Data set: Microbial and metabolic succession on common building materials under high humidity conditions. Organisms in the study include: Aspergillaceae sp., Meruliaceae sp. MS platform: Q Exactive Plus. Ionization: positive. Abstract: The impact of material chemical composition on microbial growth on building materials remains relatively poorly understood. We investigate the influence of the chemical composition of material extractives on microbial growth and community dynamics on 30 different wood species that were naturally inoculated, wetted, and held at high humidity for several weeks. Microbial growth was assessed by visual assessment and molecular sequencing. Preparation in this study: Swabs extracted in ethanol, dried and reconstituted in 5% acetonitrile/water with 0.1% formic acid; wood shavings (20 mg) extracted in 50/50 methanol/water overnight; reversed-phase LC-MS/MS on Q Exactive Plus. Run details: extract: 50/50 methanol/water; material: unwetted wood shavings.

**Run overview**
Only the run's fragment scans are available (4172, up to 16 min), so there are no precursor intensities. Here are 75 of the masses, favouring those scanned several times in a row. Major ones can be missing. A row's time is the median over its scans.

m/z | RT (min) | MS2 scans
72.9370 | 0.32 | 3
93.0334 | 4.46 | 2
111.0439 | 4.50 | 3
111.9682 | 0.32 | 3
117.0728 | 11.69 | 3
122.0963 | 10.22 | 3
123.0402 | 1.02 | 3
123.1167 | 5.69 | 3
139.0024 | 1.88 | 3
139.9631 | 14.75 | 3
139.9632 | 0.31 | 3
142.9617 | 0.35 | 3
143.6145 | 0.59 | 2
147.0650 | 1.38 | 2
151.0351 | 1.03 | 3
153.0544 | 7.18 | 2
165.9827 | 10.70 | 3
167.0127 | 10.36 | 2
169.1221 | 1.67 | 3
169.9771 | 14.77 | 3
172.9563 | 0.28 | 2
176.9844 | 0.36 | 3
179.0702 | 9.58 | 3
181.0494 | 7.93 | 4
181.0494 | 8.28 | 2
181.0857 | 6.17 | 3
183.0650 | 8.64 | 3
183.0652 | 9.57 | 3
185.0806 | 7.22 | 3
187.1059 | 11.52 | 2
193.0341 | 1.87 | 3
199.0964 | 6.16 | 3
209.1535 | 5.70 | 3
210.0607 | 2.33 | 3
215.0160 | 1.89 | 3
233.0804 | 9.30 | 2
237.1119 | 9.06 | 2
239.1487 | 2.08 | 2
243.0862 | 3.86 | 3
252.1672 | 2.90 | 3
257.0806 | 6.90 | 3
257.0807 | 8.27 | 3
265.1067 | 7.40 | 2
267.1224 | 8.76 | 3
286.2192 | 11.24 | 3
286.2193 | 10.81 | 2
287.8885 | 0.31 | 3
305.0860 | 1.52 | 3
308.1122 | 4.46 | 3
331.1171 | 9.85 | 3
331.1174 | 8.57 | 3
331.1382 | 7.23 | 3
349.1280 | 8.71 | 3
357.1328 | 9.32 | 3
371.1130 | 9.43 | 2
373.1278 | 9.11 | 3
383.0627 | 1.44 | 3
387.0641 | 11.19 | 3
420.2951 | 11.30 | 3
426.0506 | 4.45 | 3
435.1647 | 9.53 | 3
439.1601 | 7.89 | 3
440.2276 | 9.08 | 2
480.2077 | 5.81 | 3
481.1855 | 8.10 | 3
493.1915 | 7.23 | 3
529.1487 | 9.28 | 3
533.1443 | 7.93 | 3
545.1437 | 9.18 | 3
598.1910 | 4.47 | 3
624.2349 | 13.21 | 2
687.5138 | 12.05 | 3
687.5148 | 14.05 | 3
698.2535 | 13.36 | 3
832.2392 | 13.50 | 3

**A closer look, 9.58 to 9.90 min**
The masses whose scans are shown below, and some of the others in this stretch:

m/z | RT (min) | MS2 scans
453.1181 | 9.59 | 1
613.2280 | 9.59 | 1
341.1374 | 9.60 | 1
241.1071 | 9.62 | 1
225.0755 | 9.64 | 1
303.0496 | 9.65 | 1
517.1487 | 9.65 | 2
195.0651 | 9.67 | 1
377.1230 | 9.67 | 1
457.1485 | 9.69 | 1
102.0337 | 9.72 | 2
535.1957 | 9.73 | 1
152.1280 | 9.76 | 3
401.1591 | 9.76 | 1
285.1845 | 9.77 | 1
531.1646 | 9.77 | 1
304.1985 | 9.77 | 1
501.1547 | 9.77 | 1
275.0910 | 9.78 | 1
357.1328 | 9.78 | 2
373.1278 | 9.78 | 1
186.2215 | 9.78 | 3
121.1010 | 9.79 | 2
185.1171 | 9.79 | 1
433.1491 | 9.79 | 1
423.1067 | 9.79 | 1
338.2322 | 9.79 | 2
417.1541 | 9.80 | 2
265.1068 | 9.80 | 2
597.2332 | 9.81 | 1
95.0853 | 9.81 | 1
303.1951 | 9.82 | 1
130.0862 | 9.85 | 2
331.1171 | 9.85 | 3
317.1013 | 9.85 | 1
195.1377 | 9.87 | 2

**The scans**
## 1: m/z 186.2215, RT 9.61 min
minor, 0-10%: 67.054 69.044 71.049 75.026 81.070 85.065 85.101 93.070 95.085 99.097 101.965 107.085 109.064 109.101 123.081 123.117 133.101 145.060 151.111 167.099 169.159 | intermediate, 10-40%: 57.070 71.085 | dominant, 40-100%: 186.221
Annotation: Fragments: 71.085 C5H11+, 57.070 C4H9+. The ion is C12H28N+. Estimated probability 1.00. Class: Organonitrogen compounds.

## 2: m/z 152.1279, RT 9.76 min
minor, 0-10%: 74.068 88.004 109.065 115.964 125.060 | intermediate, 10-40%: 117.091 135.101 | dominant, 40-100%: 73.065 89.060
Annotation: Losses from the precursor: NH3 to 135.101, H2O + NH3 to 117.091. Fragments: 135.101 C6H15O3+, 117.091 C6H13O2+, 89.060 C4H9O2+, 73.065 C4H9O+. Tentatively 2-(2-Ethoxyethoxy)ethanol, CCOCCOCCO (C6H14O3, [M+NH4]+). Estimated probability 0.54. Class: Organooxygen compounds.
Chance of each structure for C6H14O3 [M+NH4]+: 54% 2-(2-Ethoxyethoxy)ethanol, CCOCCOCCO; 46% none of these

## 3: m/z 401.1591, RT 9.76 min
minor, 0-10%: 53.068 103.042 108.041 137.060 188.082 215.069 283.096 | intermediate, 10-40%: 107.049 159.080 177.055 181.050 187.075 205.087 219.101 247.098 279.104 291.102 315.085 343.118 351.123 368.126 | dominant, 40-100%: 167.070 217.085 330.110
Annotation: Fragments: 217.085 C13H13O3+, 167.070 C9H11O3+. [M+H-H2O]+ of C22H26O8: syringaresinol, COc1cc(C2OCC3C(c4cc(OC)c(O)c(OC)c4)OCC23)cc(OC)c1O. Estimated probability 0.93. Class: Furanoid lignans.
Chance of each structure for C22H26O8 [M+H-H2O]+: 93% syringaresinol, COc1cc(C2OCC3C(c4cc(OC)c(O)c(OC)c4)OCC23)cc(OC)c1O; 7% none of these

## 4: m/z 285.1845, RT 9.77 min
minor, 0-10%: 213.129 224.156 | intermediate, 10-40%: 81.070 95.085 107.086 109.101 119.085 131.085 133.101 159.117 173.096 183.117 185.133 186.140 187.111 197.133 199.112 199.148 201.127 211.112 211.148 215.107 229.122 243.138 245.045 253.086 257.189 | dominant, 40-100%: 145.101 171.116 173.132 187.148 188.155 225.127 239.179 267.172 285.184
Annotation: The ion is C19H25O2+. Estimated probability 1.00.

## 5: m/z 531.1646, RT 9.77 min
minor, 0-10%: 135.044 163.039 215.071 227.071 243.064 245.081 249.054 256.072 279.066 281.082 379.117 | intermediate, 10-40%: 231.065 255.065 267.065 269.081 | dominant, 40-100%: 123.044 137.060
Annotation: Assigned product ions: 255.065 C15H11O4+, 137.060 C8H9O2+, 123.044 C7H7O2+. Tentative composition C30H27O9+. Estimated probability 0.57.
Chance of each structure for C30H26O9 [M+H]+: 13% Oc1ccc(C2Oc3c(ccc(O)c3C3c4c(O)cc(O)cc4OC(c4ccc(O)cc4)C3O)CC2O)cc1; 11% Oc1ccc(C2Oc3cc(O)ccc3C(c3cc4c(cc3O)OC(c3ccc(O)c(O)c3)C(O)C4)C2O)cc1; 6% Oc1ccc(C2CC(c3c(O)cc4c(c3O)CC(O)C(c3ccc(O)c(O)c3)O4)c3ccc(O)cc3O2)cc1; 70% none of these

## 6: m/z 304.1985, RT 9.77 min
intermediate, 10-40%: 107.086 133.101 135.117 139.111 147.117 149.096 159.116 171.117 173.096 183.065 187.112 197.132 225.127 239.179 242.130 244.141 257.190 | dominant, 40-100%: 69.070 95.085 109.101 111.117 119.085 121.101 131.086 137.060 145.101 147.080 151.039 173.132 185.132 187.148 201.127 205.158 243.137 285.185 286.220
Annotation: Tentative composition C19H27O3+. What was isolated is the M+1 isotope of that ion. Estimated probability 0.76.

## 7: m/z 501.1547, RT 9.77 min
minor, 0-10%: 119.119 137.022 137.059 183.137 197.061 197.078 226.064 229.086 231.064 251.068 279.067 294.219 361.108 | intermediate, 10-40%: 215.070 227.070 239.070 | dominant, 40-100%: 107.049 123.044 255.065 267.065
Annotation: Fragments: 267.065 C16H11O4+, 255.065 C15H11O4+, 123.044 C7H7O2+, 107.049 C7H7O+. Likely formula C29H24O8 ([M+H]+, ion C29H25O8+). Estimated probability 0.96.
Chance of each structure for C29H24O8 [M+H]+: 18% Oc1ccc(C2Oc3cc(O)ccc3C(c3c(O)cc(O)cc3C=Cc3ccc(O)c(O)c3)C2O)cc1; 82% none of these

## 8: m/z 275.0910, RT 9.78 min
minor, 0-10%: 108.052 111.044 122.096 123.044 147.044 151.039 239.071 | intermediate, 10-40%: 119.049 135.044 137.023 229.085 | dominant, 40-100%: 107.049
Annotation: Losses from the precursor: CH2O2 to 229.085. Assigned product ions: 137.023 C7H5O3+, 135.044 C8H7O2+, 107.049 C7H7O+. Tentatively 4,2',4',alpha-Tetrahydroxydihydrochalcone, O=C(c1ccc(O)cc1O)C(O)Cc1ccc(O)cc1 or a related isomer (C15H14O5, [M+H]+). Estimated probability 0.51.
Chance of each structure for C15H14O5 [M+H]+: 35% 4,2',4',alpha-Tetrahydroxydihydrochalcone, O=C(c1ccc(O)cc1O)C(O)Cc1ccc(O)cc1; 65% none of these

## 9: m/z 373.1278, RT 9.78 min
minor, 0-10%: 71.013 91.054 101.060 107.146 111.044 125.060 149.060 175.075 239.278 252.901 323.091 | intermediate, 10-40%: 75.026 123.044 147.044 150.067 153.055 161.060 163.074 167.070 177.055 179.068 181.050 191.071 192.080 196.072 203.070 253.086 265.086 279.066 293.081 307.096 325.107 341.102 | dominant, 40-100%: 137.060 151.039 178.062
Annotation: Assigned ions: 151.039 C8H7O3+, 137.060 C8H9O2+. Tentative composition C20H21O7+. Estimated probability 0.86.
Chance of each structure for C20H20O7 [M+H]+: 18% COc1cc(C2OC(=O)C3C(c4ccc(O)c(OC)c4)OCC23)ccc1O; 82% none of these

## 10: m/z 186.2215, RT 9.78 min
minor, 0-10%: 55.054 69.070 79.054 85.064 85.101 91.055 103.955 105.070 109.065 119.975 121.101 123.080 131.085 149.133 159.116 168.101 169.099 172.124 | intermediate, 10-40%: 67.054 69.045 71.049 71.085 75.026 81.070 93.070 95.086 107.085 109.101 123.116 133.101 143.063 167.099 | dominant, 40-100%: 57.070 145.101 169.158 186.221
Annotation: Fragment formulas: 71.085 C5H11+, 57.070 C4H9+. The ion is C12H28N+. Some main peaks are unassigned, so the spectrum may be mixed.

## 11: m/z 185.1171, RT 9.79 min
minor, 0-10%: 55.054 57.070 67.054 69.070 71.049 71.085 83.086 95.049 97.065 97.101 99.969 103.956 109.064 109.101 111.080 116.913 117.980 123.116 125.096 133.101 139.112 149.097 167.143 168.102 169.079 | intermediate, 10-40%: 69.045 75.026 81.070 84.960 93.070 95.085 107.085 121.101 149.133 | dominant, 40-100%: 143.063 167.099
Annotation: Losses from the precursor: CH2O2 + H2O to 121.101. Tentative composition C10H17O3+. A better scan would help confirm this. Some main peaks are unassigned, so the spectrum may be mixed.

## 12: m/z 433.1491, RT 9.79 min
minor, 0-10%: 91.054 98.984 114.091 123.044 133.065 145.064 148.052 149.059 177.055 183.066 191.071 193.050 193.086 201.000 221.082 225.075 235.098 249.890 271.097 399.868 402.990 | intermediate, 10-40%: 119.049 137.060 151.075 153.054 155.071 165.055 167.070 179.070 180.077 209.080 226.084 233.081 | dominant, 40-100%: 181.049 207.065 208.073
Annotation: Fragment formulas: 207.065 C11H11O4+, 181.049 C9H9O4+, 179.070 C10H11O3+. Likely formula C22H24O9 ([M+H]+, ion C22H25O9+). Estimated probability 0.89. Class: Organooxygen compounds.
Chance of each structure for C22H24O9 [M+H]+: 16% COc1cc(C(=O)C(CO)Oc2c(OC)cc(C=CC=O)cc2OC)cc(OC)c1O (in silico); 6% COc1cc(C(C)=O)ccc1OC(CO)C(=O)c1cc(OC)c(OC(C)=O)c(OC)c1; 78% none of these

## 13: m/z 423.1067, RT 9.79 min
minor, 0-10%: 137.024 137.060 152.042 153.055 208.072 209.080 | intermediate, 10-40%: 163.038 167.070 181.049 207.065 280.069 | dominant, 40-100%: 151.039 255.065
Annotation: Fragments: 255.065 C15H11O4+, 207.065 C11H11O4+, 181.049 C9H9O4+, 167.070 C9H11O3+, 163.038 C9H7O3+, 151.039 C8H7O3+. Tentative composition C23H19O8+. Estimated probability 0.61.

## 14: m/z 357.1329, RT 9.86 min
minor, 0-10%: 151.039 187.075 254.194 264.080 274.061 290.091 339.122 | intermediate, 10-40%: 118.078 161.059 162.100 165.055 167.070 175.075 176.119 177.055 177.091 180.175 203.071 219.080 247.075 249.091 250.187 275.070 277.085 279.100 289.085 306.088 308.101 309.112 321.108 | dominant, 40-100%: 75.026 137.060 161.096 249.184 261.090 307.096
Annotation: Assigned product ions: 307.096 C19H15O4+, 161.096 C11H13O+, 137.060 C8H9O2+. Likely formula C20H20O6 ([M+H]+, ion C20H21O6+). Estimated probability 0.82.
Chance of each structure for C20H20O6 [M+H]+: 22% Balanophonin, COc1cc(C2Oc3c(OC)cc(C=CC=O)cc3C2CO)ccc1O; 4% Acutissimalignan b, COc1cc(C=C2C(=O)OCC2Cc2ccc(O)c(OC)c2)ccc1O; 3% Conidendrin, COc1cc(C2c3cc(O)c(OC)cc3CC3C(=O)OCC32)ccc1O; 3% COc1cc2c(cc1O)-c1c(OC)cc(C=CC=O)cc1C(CO)C2O; 68% none of these

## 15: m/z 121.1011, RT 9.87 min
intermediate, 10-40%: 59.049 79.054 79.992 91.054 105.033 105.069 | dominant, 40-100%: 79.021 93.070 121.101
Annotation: Fragment formulas: 105.069 C8H9+, 93.070 C7H9+, 91.054 C7H7+, 79.054 C6H7+. The ion is C9H13+. Estimated probability 1.00.

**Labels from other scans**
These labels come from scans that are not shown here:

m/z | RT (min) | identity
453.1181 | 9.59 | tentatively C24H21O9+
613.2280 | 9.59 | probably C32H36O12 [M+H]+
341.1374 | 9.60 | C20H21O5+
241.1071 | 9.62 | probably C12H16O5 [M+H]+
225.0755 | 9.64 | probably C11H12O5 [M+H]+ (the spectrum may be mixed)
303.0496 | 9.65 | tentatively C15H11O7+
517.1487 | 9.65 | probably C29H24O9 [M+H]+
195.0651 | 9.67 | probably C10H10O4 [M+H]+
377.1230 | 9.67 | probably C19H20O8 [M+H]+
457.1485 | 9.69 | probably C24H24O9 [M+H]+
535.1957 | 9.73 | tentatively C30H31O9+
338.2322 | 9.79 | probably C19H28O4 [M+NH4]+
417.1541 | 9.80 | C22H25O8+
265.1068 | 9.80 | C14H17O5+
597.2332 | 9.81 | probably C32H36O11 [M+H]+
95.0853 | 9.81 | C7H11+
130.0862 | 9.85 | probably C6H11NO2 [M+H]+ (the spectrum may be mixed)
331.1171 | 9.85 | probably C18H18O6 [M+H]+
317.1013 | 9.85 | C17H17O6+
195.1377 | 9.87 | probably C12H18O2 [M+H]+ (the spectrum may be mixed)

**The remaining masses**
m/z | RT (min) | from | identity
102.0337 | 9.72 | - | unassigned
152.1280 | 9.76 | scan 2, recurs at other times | tentatively 2-(2-Ethoxyethoxy)ethanol, C6H14O3 [M+NH4]+, usually a lab contaminant (perhaps background, or a peak's tail)
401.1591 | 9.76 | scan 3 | syringaresinol, C22H26O8 [M+H-H2O]+
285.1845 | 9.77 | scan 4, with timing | probably [M+H-2H2O]+ of the molecule that gives 338.2322 (C19H28O4)
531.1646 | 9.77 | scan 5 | tentatively C30H27O9+
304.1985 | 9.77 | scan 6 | perhaps an isotope peak of C19H27O3+
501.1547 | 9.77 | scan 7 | probably C29H24O8 [M+H]+
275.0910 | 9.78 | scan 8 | tentatively 4,2',4',alpha-Tetrahydroxydihydrochalcone or an isomer, C15H14O5 [M+H]+
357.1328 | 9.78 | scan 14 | probably C20H20O6 [M+H]+
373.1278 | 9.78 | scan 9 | tentatively C20H21O7+
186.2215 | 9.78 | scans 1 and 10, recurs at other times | C12H28N+ (perhaps background, or a peak's tail)
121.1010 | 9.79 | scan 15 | C9H13+
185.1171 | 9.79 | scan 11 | tentatively C10H17O3+ (the spectrum may be mixed)
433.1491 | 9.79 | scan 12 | probably C22H24O9 [M+H]+
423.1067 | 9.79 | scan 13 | tentatively C23H19O8+
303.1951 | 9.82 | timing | probably [M+H-H2O]+ of the molecule that gives 338.2322 (C19H28O4)

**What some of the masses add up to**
- At 9.79 min, 3 masses probably come from one molecule, C19H28O4: 338.2322 [M+NH4]+, 303.1951 [M+H-H2O]+ and 285.1845 [M+H-2H2O]+.